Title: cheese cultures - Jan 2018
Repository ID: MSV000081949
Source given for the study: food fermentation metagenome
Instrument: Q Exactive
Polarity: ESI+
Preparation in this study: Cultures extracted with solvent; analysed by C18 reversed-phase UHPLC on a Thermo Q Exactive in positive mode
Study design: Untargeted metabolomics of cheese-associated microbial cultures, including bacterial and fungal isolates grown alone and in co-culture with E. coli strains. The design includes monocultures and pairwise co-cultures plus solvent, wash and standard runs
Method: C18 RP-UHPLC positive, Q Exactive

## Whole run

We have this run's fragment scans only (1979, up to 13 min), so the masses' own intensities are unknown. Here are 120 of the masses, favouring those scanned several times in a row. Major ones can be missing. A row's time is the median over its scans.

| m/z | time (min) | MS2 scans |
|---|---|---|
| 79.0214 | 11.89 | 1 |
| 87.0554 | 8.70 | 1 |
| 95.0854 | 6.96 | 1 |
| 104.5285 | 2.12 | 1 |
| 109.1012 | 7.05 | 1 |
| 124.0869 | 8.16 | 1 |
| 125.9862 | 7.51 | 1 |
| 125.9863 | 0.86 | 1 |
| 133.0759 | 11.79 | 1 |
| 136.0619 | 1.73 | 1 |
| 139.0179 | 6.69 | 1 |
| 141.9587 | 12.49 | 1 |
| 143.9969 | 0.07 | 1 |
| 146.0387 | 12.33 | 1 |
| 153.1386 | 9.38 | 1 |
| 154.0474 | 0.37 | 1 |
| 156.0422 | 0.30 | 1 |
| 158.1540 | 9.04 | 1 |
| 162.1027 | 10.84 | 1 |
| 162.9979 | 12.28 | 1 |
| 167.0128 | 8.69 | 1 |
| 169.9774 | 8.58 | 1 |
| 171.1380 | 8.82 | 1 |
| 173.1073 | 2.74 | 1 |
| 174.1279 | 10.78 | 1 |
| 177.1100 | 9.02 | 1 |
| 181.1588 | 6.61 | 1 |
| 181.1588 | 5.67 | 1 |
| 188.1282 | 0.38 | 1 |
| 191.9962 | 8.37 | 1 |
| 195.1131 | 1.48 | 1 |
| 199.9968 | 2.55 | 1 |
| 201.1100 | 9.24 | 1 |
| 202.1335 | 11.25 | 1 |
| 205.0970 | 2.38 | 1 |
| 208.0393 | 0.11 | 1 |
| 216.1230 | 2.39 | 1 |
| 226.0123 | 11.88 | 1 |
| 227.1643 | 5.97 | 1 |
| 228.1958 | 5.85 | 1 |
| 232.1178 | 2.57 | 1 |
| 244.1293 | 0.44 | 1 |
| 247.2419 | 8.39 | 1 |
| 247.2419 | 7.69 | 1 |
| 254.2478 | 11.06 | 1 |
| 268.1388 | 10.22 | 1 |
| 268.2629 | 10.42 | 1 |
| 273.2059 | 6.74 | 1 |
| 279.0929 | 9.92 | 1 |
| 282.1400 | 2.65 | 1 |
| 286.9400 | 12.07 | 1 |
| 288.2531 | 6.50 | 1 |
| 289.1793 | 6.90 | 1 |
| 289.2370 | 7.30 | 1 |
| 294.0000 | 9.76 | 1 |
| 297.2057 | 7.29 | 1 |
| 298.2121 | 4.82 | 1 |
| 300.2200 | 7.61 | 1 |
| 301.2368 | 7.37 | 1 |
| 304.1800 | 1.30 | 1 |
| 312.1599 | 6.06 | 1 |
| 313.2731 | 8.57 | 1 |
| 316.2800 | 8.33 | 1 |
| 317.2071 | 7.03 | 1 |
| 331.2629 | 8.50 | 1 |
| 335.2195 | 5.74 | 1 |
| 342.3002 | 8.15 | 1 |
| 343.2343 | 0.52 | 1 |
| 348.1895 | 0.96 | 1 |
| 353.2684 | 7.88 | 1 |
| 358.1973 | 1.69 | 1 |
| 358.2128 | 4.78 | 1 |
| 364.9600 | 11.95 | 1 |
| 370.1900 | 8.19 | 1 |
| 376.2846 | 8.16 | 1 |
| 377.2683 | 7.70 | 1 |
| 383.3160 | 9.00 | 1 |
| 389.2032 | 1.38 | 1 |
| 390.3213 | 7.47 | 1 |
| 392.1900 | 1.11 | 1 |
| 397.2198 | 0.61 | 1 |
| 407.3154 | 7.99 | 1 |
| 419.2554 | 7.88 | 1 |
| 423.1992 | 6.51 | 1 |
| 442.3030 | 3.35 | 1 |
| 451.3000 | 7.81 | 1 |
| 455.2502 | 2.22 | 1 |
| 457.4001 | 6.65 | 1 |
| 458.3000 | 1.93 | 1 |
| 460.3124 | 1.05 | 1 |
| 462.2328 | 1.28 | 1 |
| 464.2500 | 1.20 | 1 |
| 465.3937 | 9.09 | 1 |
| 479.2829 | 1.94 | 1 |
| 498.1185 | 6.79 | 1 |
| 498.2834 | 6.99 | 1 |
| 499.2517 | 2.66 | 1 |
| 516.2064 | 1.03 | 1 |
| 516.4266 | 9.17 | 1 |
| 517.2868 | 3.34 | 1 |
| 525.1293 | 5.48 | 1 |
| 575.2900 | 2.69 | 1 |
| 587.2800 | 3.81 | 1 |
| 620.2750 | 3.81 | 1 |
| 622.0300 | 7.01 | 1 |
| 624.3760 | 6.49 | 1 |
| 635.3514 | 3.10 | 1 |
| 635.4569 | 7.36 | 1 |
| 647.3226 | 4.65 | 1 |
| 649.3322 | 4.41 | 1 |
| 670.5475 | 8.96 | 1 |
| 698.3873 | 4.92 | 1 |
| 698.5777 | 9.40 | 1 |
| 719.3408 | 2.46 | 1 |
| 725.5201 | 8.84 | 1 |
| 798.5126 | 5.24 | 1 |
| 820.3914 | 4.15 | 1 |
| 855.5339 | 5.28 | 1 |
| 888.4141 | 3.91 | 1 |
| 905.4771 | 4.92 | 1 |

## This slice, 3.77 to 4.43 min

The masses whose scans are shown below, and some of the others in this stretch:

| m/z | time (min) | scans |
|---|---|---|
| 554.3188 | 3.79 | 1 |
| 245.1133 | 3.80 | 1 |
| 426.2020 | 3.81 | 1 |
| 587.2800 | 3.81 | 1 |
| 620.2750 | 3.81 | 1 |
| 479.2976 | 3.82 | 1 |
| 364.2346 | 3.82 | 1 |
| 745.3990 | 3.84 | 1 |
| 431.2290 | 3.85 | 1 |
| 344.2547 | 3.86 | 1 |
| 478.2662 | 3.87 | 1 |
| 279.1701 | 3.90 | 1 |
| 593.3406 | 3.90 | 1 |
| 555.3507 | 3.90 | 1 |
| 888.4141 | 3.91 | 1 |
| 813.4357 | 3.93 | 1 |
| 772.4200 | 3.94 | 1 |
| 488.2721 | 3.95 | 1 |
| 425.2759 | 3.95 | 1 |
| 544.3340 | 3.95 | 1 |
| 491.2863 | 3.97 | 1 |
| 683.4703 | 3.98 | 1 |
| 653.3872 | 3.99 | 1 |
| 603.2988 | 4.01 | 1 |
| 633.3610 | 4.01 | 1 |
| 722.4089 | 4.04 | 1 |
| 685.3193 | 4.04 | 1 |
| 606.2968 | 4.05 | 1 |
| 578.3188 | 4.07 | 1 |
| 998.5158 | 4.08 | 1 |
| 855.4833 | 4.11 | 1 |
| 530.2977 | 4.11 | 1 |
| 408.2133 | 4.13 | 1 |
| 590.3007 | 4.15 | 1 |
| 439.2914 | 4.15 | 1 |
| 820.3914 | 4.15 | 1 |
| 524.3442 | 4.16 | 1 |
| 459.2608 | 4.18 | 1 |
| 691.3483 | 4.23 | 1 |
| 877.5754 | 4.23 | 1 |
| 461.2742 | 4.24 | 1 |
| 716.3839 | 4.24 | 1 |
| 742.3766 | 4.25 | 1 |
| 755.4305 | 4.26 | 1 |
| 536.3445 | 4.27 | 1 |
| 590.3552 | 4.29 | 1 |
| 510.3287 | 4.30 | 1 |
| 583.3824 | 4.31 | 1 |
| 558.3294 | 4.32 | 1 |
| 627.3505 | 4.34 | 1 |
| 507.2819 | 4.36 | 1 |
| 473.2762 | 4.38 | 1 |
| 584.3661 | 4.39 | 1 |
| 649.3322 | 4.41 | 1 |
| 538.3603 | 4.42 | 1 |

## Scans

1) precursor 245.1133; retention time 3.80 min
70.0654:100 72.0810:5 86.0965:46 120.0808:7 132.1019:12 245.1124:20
[M+H]+ of C10H16N2O5; a weak lead is Prolylglutamic acid, O=C(O)CCC(NC(=O)C1CCCN1)C(=O)O or something close to it. Estimated probability 0.51. Class: Carboxylic acids and derivatives.
Peak assignments:
70.0654 C4H8N+
72.0810 C4H10N+
86.0965 C5H12N+
120.0808 C8H10N+
132.1019 C6H14NO2+
245.1124 precursor

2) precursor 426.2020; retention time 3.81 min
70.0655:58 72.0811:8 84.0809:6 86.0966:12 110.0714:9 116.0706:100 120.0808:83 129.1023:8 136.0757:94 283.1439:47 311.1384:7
[M+H]+ of C23H27N3O5; probably Phe-Tyr-Pro, NC(Cc1ccccc1)C(=O)NC(Cc1ccc(O)cc1)C(=O)N1CCCC1C(=O)O or a near isomer. Estimated probability 0.75. Class: Carboxylic acids and derivatives.
Peak assignments:
70.0655 C4H8N+
72.0811 C4H10N+
84.0809 C5H10N+
86.0966 C5H12N+
110.0714 C5H8N3+
116.0706 C5H10NO2+
120.0808 C8H10N+
129.1023 C6H13N2O+
136.0757 C8H10NO+
283.1439 C17H19N2O2+
311.1384 C18H19N2O3+

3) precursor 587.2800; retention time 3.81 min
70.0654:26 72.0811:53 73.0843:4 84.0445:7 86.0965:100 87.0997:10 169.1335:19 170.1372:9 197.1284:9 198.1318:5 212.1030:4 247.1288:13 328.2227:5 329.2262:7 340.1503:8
By mass alone: 169.1335 C9H17N2O+, 86.0965 C5H12N+, 84.0445 C4H6NO+, 72.0811 C4H10N+, 70.0654 C4H8N+. Commonly read as 86.0965 (leucine or isoleucine immonium), 70.0654 (proline immonium), though other structures fit.

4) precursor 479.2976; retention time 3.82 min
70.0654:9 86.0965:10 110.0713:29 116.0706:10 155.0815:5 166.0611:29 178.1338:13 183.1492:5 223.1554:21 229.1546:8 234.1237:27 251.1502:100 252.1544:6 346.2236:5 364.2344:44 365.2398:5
C23H39N6O5+; most likely C23H38N6O5 as [M+H]+. No structure assigned. Estimated probability 0.86. Class: Polypeptides.
Chance of each structure for C23H38N6O5 [M+H]+:
0.11 CC(C)CC(NC(=O)C1CCCN1C(=O)C(CC(C)C)NC(=O)C(N)Cc1cnc[nH]1)C(=O)O (in silico)
0.89 other
Peak assignments:
70.0654 C4H8N+
86.0965 C5H12N+
110.0713 C5H8N3+
116.0706 C5H10NO2+
155.0815 C7H11N2O2+
166.0611 C7H8N3O2+
178.1338 C10H16N3+
183.1492 C10H19N2O+
223.1554 C11H19N4O+
229.1546 C11H21N2O3+
234.1237 C12H16N3O2+
251.1502 C12H19N4O2+
346.2236 C18H28N5O2+
364.2344 C18H30N5O3+

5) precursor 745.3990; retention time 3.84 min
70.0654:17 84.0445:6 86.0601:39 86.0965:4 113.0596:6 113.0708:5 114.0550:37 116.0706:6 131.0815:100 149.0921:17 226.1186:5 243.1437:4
[M+H]+ of C33H56N6O13; a weak lead is CC(=CC(=O)N(O)CCCC(N)C(=O)OCCC(C)=CC(=O)N(O)CCCC(N)C(=O)OCCC(C)=CC(=O)N(O)CCCC(N)C(=O)O)CCO or something close to it. Estimated probability 0.52. Class: Carboxylic acids and derivatives.
Chance of each structure for C33H56N6O13 [M+H]+:
0.40 CC(=CC(=O)N(O)CCCC(N)C(=O)OCCC(C)=CC(=O)N(O)CCCC(N)C(=O)OCCC(C)=CC(=O)N(O)CCCC(N)C(=O)O)CCO
0.17 Des(diserylglycyl)ferrirhodin, CC(=CC(=O)N(O)CCCC(N)C(O)=NC(CCCN(O)C(=O)C=C(C)CCO)C(O)=NC(CCCN(O)C(=O)C=C(C)CCO)C(=O)O)CCO
0.43 other
Peak assignments:
70.0654 C4H8N+
84.0445 C4H6NO+
86.0601 C4H8NO+
86.0965 C5H12N+
113.0596 C6H9O2+
113.0708 C5H9N2O+
114.0550 C5H8NO2+
116.0706 C5H10NO2+
131.0815 C5H11N2O2+
149.0921 C5H13N2O3+
226.1186 C10H16N3O3+

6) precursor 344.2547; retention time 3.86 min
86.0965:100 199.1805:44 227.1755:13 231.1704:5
C17H34N3O4+; most likely C17H33N3O4 as [M+H]+. No structure assigned. Estimated probability 1.00.
Chance of each structure for C17H33N3O4 [M+H]+:
0.18 Ile-Ile-Val, CCC(C)C(N)C(=O)NC(C(=O)NC(C(=O)O)C(C)C)C(C)CC
0.07 Leu-Ile-Val, CCC(C)C(NC(=O)C(N)CC(C)C)C(=O)NC(C(=O)O)C(C)C
0.07 Ile-Leu-Val, CCC(C)C(N)C(=O)NC(CC(C)C)C(=O)NC(C(=O)O)C(C)C
0.05 Leu-Leu-Val, CC(C)CC(N)C(=O)NC(CC(C)C)C(=O)NC(C(=O)O)C(C)C
0.63 other
Peak assignments:
86.0965 C5H12N+
199.1805 C11H23N2O+
227.1755 C12H23N2O2+
231.1704 C11H23N2O3+

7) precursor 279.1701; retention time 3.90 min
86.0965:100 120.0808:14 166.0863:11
[M+H]+ of C15H22N2O3; a weak lead is H-Leu-Phe-OH, CC(C)CC(N)C(=O)NC(Cc1ccccc1)C(=O)O or something close to it. Estimated probability 0.53. Class: Carboxylic acids and derivatives.
Peak assignments:
86.0965 C5H12N+
120.0808 C8H10N+
166.0863 C9H12NO2+

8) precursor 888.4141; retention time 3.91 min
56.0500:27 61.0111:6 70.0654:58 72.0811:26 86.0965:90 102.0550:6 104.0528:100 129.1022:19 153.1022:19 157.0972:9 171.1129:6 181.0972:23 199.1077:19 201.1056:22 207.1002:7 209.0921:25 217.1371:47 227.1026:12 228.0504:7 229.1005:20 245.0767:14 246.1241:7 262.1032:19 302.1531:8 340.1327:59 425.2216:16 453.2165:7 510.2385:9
By mass alone: 171.1129 C8H15N2O2+, 157.0972 C7H13N2O2+, 153.1022 C8H13N2O+, 129.1022 C6H13N2O+, 102.0550 C4H8NO2+, 86.0965 C5H12N+, 72.0811 C4H10N+, 70.0654 C4H8N+, 56.0500 C3H6N+. Commonly read as 86.0965 (leucine or isoleucine immonium), 70.0654 (proline immonium), though other structures fit.

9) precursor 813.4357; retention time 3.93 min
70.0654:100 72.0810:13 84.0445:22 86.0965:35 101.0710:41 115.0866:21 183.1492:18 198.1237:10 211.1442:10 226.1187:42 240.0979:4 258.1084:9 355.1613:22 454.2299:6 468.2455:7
By mass alone: 115.0866 C5H11N2O+, 101.0710 C4H9N2O+, 86.0965 C5H12N+, 84.0445 C4H6NO+, 72.0810 C4H10N+, 70.0654 C4H8N+. Commonly read as 86.0965 (leucine or isoleucine immonium), 84.0445 (glutamate or glutamine fragment), 70.0654 (proline immonium), though other structures fit.

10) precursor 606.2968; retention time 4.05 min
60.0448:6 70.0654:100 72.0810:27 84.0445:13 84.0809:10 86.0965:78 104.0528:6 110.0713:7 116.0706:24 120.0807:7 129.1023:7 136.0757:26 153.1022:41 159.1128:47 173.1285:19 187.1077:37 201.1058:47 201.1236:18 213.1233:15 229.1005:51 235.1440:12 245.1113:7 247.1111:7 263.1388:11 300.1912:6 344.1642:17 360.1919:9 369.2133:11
Best ion formula, uncertain: C29H44N5O7S+. This spectrum alone may not be enough to confirm it. Estimated probability 0.57.
Peak assignments:
60.0448 C2H6NO+
70.0654 C4H8N+
72.0810 C4H10N+
84.0445 C4H6NO+
84.0809 C5H10N+
86.0965 C5H12N+
104.0528 C4H10NS+
110.0713 C5H8N3+
116.0706 C5H10NO2+
120.0807 C8H10N+
129.1023 C6H13N2O+
136.0757 C8H10NO+
153.1022 C8H13N2O+
159.1128 C7H15N2O2+
173.1285 C8H17N2O2+
187.1077 C8H15N2O3+
201.1058 C9H17N2OS+
201.1236 C9H17N2O3+
213.1233 C10H17N2O3+
235.1440 C13H19N2O2+
245.1113 C14H17N2S+
263.1388 C14H19N2O3+
300.1912 C14H26N3O4+
344.1642 C15H26N3O4S+
369.2133 C17H29N4O5+

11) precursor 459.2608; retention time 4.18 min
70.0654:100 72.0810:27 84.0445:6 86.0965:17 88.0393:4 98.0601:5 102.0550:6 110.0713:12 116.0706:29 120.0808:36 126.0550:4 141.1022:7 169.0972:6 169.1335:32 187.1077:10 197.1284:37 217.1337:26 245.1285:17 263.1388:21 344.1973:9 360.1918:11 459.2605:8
C24H35N4O5+; most likely C24H34N4O5 as [M+H]+. No structure assigned. Estimated probability 0.98. Class: Polypeptides.
Chance of each structure for C24H34N4O5 [M+H]+:
0.18 CC(C)C(N)C(=O)N1CCCC1C(=O)NC(Cc1ccccc1)C(=O)N1CCCC1C(=O)O (in silico)
0.82 other
Peak assignments:
70.0654 C4H8N+
72.0810 C4H10N+
84.0445 C4H6NO+
86.0965 C5H12N+
88.0393 C3H6NO2+
98.0601 C5H8NO+
102.0550 C4H8NO2+
110.0713 C5H8N3+
116.0706 C5H10NO2+
120.0808 C8H10N+
126.0550 C6H8NO2+
141.1022 C7H13N2O+
169.0972 C8H13N2O2+
169.1335 C9H17N2O+
187.1077 C8H15N2O3+
197.1284 C10H17N2O2+
217.1337 C13H17N2O+
245.1285 C14H17N2O2+
263.1388 C14H19N2O3+
344.1973 C19H26N3O3+
360.1918 C19H26N3O4+ (loss of C5H9NO)
459.2605 precursor

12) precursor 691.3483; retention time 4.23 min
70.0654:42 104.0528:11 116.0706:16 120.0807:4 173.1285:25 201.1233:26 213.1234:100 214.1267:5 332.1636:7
Ion formula C33H51N6O8S+; adduct and structure open. Estimated probability 0.98.
Peak assignments:
70.0654 C4H8N+
104.0528 C4H10NS+
116.0706 C5H10NO2+
120.0807 C8H10N+
173.1285 C8H17N2O2+
201.1233 C9H17N2O3+
213.1234 C10H17N2O3+

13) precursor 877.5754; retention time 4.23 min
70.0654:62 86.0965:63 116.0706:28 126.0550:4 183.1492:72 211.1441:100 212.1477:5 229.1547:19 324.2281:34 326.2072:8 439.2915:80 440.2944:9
Ion formula C44H77N8O10+; adduct and structure open. Estimated probability 0.99. Class: Polypeptides.
Peak assignments:
70.0654 C4H8N+
86.0965 C5H12N+
116.0706 C5H10NO2+
126.0550 C6H8NO2+
183.1492 C10H19N2O+
211.1441 C11H19N2O2+
229.1547 C11H21N2O3+
324.2281 C17H30N3O3+
326.2072 C16H28N3O4+

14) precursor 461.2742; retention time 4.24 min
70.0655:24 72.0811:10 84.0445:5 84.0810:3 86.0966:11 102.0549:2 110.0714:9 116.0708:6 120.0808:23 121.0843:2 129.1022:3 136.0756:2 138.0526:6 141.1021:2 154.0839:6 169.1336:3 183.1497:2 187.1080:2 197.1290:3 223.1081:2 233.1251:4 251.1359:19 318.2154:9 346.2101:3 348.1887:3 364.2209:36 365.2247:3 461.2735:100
C22H38N4NaO5+; most likely C22H38N4O5 as [M+Na]+. No structure assigned. Estimated probability 0.83. Class: Polypeptides.
Peak assignments:
70.0655 C4H8N+
72.0811 C4H10N+
84.0445 C4H6NO+
84.0810 C5H10N+
86.0966 C5H12N+
102.0549 C4H8NO2+
110.0714 C5H8N3+
116.0708 C5H10NO2+
120.0808 C8H10N+
129.1022 C6H13N2O+
136.0756 C8H10NO+
138.0526 C5H9NNaO2+
141.1021 C7H13N2O+
154.0839 C6H13NNaO2+
169.1336 C9H17N2O+
183.1497 C10H19N2O+
187.1080 C8H15N2O3+
197.1290 C10H17N2O2+
223.1081 C11H15N2O3+
233.1251 C8H17N4O4+
318.2154 C16H29N3NaO2+
346.2101 C17H29N3NaO3+
348.1887 C16H27N3NaO4+
364.2209 C17H31N3NaO4+ (loss of C5H7NO)
461.2735 precursor

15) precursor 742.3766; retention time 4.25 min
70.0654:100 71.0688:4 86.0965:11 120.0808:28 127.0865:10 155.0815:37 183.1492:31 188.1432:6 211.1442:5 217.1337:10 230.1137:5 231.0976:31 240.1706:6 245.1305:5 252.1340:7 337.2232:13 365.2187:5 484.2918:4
C36H52N7O10+; most likely C36H51N7O10 as [M+H]+. No structure assigned. Estimated probability 0.96.
Peak assignments:
70.0654 C4H8N+
86.0965 C5H12N+
120.0808 C8H10N+
127.0865 C6H11N2O+
155.0815 C7H11N2O2+
183.1492 C10H19N2O+
188.1432 C13H18N+
211.1442 C11H19N2O2+
217.1337 C13H17N2O+
230.1137 C9H16N3O4+
231.0976 C9H15N2O5+
240.1706 C12H22N3O2+
252.1340 C12H18N3O3+
365.2187 C18H29N4O4+

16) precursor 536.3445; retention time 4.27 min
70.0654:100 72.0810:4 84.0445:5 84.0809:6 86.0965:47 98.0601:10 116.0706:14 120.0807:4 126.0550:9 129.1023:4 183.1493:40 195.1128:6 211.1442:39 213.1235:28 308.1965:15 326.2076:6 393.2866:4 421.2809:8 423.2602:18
By mass alone: 126.0550 C6H8NO2+, 116.0706 C5H10NO2+, 98.0601 C5H8NO+, 86.0965 C5H12N+, 84.0809 C5H10N+, 70.0654 C4H8N+. Commonly read as 86.0965 (leucine or isoleucine immonium), 70.0654 (proline immonium), though other structures fit.

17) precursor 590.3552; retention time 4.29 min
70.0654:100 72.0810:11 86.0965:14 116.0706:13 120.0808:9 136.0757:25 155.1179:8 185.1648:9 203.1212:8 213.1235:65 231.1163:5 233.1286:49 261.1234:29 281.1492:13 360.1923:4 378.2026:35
C30H48N5O7+; most likely C30H47N5O7 as [M+H]+. No structure assigned. Estimated probability 0.96. Class: Polypeptides.
Chance of each structure for C30H47N5O7 [M+H]+:
0.09 CC(C)CC(N)C(=O)NC(C(=O)N1CCCC1C(=O)NC(Cc1ccc(O)cc1)C(=O)NC(C(=O)O)C(C)C)C(C)C (in silico)
0.06 CCC(C)C(NC(=O)C(N)C(C)C)C(=O)N1CCCC1C(=O)NC(Cc1ccc(O)cc1)C(=O)NC(C(=O)O)C(C)C (in silico)
0.85 other
Peak assignments:
70.0654 C4H8N+
72.0810 C4H10N+
86.0965 C5H12N+
116.0706 C5H10NO2+
120.0808 C8H10N+
136.0757 C8H10NO+
155.1179 C8H15N2O+
185.1648 C10H21N2O+
213.1235 C10H17N2O3+
231.1163 C18H15+
233.1286 C13H17N2O2+
261.1234 C14H17N2O3+
281.1492 C14H21N2O4+
360.1923 C19H26N3O4+
378.2026 C19H28N3O5+

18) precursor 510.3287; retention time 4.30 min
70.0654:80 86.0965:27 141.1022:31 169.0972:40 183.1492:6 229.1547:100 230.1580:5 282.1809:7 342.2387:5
C25H44N5O6+; most likely C25H43N5O6 as [M+H]+. No structure assigned. Estimated probability 0.99. Class: Polypeptides.
Peak assignments:
70.0654 C4H8N+
86.0965 C5H12N+
141.1022 C7H13N2O+
169.0972 C8H13N2O2+
183.1492 C10H19N2O+
229.1547 C11H21N2O3+
282.1809 C14H24N3O3+
342.2387 C17H32N3O4+

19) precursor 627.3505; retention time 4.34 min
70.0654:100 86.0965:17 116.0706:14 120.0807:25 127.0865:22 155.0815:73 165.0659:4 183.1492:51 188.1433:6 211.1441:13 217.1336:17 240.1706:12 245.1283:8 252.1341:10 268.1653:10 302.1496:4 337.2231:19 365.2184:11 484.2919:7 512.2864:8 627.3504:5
C32H47N6O7+; most likely C32H46N6O7 as [M+H]+. No structure assigned. Estimated probability 0.99. Class: Polypeptides.
Chance of each structure for C32H46N6O7 [M+H]+:
0.07 CC(C)CC(NC(=O)C1CCCN1C(=O)CNC(=O)C1CCCN1C(=O)C(N)Cc1ccccc1)C(=O)N1CCCC1C(=O)O (in silico)
0.03 CCC(C)C(NC(=O)C1CCCN1C(=O)CNC(=O)C1CCCN1C(=O)C(N)Cc1ccccc1)C(=O)N1CCCC1C(=O)O (in silico)
0.90 other
Peak assignments:
70.0654 C4H8N+
86.0965 C5H12N+
116.0706 C5H10NO2+
120.0807 C8H10N+
127.0865 C6H11N2O+
155.0815 C7H11N2O2+
165.0659 C8H9N2O2+
183.1492 C10H19N2O+
188.1433 C13H18N+
211.1441 C11H19N2O2+
217.1336 C13H17N2O+
240.1706 C12H22N3O2+
245.1283 C14H17N2O2+
252.1341 C12H18N3O3+
268.1653 C13H22N3O3+
302.1496 C16H20N3O3+
365.2184 C18H29N4O4+
484.2919 C26H38N5O4+
512.2864 C27H38N5O5+
627.3504 precursor

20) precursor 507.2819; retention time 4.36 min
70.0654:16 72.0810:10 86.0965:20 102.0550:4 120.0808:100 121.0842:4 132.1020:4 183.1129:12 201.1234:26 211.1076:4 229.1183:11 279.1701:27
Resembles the [M+H]+ spectrum of Glu-Val-Phe (CC(C)C(NC(=O)C(N)CCC(=O)O)C(=O)NC(Cc1ccccc1)C(=O)O, m/z 394.1973); the precursor differs by +C6H11NO. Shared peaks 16, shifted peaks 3. So [M+H]+ of C25H38N4O7. Most simply a leucine or isoleucine residue added, position undetermined. Treat the relationship as a lead only.
Peak assignments:
70.0654 C4H8N+
72.0810 C4H10N+
86.0965 C5H12N+
102.0550 C4H8NO2+
120.0808 C8H10N+
183.1129 C9H15N2O2+
201.1234 C9H17N2O3+
211.1076 C10H15N2O3+
229.1183 C10H17N2O4+
279.1701 C15H23N2O3+

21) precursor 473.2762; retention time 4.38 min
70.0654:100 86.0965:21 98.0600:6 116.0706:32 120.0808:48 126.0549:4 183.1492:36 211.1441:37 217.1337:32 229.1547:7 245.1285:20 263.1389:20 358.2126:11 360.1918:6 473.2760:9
C25H37N4O5+; most likely C25H36N4O5 as [M+H]+. No structure assigned. Estimated probability 1.00. Class: Polypeptides.
Chance of each structure for C25H36N4O5 [M+H]+:
0.12 CC(C)CC(N)C(=O)N1CCCC1C(=O)NC(Cc1ccccc1)C(=O)N1CCCC1C(=O)O (in silico)
0.06 CCC(C)C(N)C(=O)N1CCCC1C(=O)NC(Cc1ccccc1)C(=O)N1CCCC1C(=O)O (in silico)
0.82 other
Peak assignments:
70.0654 C4H8N+
86.0965 C5H12N+
98.0600 C5H8NO+
116.0706 C5H10NO2+
120.0808 C8H10N+
126.0549 C6H8NO2+
183.1492 C10H19N2O+
211.1441 C11H19N2O2+
217.1337 C13H17N2O+
229.1547 C11H21N2O3+
245.1285 C14H17N2O2+
263.1389 C14H19N2O3+
358.2126 C20H28N3O3+
360.1918 C19H26N3O4+
473.2760 precursor

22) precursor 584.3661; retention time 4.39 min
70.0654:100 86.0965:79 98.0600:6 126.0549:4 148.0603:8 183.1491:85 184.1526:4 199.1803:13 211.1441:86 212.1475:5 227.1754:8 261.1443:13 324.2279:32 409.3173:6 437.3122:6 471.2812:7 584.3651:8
C28H50N5O8+; most likely C28H49N5O8 as [M+H]+. No structure assigned. Estimated probability 1.00. Class: Polypeptides.
Peak assignments:
70.0654 C4H8N+
86.0965 C5H12N+
98.0600 C5H8NO+
126.0549 C6H8NO2+
148.0603 C5H10NO4+
183.1491 C10H19N2O+
199.1803 C11H23N2O+
211.1441 C11H19N2O2+
227.1754 C12H23N2O2+
261.1443 C11H21N2O5+
324.2279 C17H30N3O3+
471.2812 C22H39N4O7+
584.3651 precursor

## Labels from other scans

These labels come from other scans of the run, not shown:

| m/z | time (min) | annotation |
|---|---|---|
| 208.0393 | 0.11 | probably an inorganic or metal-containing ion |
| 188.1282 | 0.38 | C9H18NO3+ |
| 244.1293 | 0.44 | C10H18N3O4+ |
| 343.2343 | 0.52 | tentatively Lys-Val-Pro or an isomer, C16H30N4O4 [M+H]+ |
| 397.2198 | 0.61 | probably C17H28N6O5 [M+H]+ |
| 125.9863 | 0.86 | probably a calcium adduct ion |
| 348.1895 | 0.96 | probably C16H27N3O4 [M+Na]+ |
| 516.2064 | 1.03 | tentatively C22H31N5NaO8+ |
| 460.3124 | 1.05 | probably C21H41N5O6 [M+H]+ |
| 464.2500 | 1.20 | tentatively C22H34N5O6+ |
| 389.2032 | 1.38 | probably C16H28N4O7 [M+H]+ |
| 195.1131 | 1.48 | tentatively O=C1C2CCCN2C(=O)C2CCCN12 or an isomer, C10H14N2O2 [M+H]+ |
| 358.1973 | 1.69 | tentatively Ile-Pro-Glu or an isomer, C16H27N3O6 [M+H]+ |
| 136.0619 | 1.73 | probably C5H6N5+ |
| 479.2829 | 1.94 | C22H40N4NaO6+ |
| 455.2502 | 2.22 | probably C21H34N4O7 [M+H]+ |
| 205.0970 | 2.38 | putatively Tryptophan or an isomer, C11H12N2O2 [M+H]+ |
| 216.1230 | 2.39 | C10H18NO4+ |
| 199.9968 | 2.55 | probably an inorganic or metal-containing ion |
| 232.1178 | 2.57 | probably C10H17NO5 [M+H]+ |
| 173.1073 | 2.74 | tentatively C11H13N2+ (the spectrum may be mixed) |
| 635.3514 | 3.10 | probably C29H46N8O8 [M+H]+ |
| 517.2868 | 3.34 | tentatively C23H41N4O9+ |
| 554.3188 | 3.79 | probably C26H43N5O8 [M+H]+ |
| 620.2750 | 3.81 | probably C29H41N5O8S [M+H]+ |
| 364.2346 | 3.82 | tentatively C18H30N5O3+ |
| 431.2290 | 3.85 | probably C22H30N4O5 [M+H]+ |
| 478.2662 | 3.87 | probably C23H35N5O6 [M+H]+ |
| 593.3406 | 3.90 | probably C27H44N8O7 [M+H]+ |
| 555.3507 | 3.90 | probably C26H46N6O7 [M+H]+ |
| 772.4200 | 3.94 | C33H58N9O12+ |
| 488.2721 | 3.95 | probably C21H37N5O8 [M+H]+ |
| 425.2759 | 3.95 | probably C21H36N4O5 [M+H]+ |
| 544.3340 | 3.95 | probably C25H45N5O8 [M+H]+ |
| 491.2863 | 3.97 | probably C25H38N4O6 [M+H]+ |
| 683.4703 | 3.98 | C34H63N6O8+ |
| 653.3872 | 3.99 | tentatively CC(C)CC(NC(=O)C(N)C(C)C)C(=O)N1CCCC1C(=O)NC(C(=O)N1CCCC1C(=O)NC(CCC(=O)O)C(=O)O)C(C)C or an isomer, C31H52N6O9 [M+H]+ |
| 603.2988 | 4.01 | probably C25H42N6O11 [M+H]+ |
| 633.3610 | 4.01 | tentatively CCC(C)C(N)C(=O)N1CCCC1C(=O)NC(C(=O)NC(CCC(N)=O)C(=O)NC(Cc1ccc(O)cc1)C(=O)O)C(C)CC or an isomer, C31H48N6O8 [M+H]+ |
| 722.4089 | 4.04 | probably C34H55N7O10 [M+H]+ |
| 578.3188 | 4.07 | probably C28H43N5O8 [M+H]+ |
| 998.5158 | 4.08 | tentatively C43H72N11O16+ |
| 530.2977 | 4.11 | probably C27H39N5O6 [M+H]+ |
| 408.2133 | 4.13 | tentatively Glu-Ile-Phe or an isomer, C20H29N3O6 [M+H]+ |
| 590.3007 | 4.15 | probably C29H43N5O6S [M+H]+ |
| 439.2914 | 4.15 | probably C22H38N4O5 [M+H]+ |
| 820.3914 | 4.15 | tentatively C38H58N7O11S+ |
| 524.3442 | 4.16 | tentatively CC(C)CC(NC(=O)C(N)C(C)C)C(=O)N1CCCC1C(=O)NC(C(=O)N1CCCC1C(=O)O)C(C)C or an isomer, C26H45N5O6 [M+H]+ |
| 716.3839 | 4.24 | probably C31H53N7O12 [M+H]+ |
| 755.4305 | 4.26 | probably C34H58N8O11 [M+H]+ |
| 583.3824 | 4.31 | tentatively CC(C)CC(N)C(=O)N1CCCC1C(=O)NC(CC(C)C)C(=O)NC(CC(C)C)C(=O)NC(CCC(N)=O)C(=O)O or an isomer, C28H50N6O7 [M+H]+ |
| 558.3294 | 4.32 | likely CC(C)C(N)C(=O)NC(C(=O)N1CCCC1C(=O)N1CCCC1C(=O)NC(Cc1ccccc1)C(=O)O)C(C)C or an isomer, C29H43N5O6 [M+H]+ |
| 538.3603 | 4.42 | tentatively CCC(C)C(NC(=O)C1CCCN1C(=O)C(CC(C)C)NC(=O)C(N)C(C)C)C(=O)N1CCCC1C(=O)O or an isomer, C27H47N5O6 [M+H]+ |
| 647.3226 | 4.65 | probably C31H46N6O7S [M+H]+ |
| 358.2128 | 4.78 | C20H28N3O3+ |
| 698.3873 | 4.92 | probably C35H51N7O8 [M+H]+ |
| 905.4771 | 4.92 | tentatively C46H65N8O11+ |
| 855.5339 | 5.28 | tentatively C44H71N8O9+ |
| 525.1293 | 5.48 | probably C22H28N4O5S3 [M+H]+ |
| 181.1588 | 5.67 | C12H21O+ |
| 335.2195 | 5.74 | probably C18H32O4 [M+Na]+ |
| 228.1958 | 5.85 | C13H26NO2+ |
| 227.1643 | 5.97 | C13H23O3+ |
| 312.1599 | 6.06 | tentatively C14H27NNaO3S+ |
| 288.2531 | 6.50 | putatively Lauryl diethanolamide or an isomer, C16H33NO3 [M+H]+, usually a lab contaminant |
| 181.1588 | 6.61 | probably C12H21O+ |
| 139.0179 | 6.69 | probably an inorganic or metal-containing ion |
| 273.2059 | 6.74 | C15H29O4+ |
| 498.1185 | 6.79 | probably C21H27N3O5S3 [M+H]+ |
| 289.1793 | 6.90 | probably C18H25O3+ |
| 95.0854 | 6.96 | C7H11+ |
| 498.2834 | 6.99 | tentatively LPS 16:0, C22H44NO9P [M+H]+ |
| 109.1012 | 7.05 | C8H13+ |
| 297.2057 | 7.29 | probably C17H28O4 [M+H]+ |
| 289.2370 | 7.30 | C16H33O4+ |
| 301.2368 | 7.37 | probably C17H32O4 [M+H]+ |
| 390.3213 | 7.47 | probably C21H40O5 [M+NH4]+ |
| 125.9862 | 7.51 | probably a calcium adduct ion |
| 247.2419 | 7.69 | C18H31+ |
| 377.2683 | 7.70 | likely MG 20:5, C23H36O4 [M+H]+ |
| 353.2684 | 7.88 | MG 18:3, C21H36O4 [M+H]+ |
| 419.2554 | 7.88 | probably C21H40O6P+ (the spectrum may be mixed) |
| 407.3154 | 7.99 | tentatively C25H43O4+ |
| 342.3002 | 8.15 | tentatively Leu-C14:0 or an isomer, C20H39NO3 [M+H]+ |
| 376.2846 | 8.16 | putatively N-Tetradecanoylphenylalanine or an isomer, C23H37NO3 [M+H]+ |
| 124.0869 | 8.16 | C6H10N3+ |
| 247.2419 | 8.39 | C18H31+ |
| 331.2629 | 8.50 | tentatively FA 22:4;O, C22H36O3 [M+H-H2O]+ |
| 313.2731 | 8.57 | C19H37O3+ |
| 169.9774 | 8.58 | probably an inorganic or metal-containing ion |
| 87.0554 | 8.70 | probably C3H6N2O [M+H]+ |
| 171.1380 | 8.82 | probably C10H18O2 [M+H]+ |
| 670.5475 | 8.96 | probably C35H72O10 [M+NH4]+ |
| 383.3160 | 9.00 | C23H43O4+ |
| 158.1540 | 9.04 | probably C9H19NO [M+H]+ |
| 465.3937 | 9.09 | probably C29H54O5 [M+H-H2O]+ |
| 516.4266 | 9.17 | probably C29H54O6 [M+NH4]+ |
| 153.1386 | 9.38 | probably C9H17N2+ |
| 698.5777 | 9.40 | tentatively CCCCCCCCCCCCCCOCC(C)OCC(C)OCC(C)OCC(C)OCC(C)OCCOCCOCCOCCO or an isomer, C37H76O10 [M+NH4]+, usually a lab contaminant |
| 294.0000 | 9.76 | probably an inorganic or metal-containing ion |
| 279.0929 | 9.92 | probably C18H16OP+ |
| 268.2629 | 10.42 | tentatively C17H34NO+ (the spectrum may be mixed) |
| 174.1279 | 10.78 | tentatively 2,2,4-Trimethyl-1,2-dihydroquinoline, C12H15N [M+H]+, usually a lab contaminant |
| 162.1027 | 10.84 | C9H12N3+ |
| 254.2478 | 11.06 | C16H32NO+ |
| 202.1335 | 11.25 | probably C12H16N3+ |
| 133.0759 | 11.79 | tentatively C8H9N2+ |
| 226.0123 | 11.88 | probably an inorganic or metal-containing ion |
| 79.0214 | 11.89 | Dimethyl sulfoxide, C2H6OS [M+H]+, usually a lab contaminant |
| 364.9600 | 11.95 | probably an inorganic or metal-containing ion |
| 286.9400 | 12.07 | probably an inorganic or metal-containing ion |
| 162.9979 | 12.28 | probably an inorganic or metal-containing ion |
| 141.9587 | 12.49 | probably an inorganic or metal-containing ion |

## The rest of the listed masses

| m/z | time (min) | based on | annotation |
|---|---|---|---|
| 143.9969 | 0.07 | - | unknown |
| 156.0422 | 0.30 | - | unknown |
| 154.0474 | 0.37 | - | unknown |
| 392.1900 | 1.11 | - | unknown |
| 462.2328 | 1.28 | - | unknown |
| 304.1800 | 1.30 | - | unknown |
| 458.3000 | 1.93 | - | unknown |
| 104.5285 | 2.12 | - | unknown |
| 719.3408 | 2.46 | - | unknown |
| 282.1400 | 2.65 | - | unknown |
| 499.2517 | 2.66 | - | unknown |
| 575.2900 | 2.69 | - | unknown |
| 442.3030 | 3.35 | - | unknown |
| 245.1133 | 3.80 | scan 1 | tentatively Prolylglutamic acid or an isomer, C10H16N2O5 [M+H]+ |
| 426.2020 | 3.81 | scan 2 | likely Phe-Tyr-Pro or an isomer, C23H27N3O5 [M+H]+ |
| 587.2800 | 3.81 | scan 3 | unknown |
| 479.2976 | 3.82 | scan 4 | probably C23H38N6O5 [M+H]+ |
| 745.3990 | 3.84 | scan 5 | tentatively CC(=CC(=O)N(O)CCCC(N)C(=O)OCCC(C)=CC(=O)N(O)CCCC(N)C(=O)OCCC(C)=CC(=O)N(O)CCCC(N)C(=O)O)CCO or an isomer, C33H56N6O13 [M+H]+ |
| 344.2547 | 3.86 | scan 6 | probably C17H33N3O4 [M+H]+ |
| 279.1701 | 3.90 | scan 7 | tentatively H-Leu-Phe-OH or an isomer, C15H22N2O3 [M+H]+ |
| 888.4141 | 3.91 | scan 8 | unknown |
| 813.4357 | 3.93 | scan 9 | unknown |
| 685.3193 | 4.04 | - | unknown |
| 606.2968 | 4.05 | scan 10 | tentatively C29H44N5O7S+ |
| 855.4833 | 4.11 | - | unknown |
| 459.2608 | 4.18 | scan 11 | probably C24H34N4O5 [M+H]+ |
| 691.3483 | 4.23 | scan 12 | C33H51N6O8S+ |
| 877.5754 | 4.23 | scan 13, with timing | probably [2M+H]+ of the molecule that gives 461.2742 (C22H38N4O5) |
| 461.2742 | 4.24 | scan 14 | probably C22H38N4O5 [M+Na]+ |
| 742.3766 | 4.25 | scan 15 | probably C36H51N7O10 [M+H]+ |
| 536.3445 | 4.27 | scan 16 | unknown |
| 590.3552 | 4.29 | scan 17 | probably C30H47N5O7 [M+H]+ |
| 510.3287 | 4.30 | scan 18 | probably C25H43N5O6 [M+H]+ |
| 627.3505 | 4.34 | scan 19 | probably C32H46N6O7 [M+H]+ |
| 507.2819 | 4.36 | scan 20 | probably C25H38N4O7 [M+H]+ |
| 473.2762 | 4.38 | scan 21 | probably C25H36N4O5 [M+H]+ |
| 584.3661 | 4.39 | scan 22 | probably C28H49N5O8 [M+H]+ |
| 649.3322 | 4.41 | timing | probably [M+Na]+ of the molecule that gives 627.3505 (C32H46N6O7) |
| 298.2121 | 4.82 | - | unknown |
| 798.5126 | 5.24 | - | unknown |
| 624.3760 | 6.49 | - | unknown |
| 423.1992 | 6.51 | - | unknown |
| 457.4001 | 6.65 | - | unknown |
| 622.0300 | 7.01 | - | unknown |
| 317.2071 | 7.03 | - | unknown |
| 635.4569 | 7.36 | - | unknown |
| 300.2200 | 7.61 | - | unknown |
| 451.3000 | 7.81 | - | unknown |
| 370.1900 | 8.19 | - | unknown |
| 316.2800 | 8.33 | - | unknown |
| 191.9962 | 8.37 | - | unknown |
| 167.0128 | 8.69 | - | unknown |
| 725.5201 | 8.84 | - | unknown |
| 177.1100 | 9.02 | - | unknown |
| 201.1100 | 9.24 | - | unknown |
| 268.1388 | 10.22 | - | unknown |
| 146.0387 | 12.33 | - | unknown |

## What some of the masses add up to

- At 4.24 min, 2 masses probably come from one molecule, C22H38N4O5: 461.2742 [M+Na]+ and 877.5754 [2M+H]+.
- At 4.34 min, 2 masses probably come from one molecule, C32H46N6O7: 627.3505 [M+H]+ and 649.3322 [M+Na]+.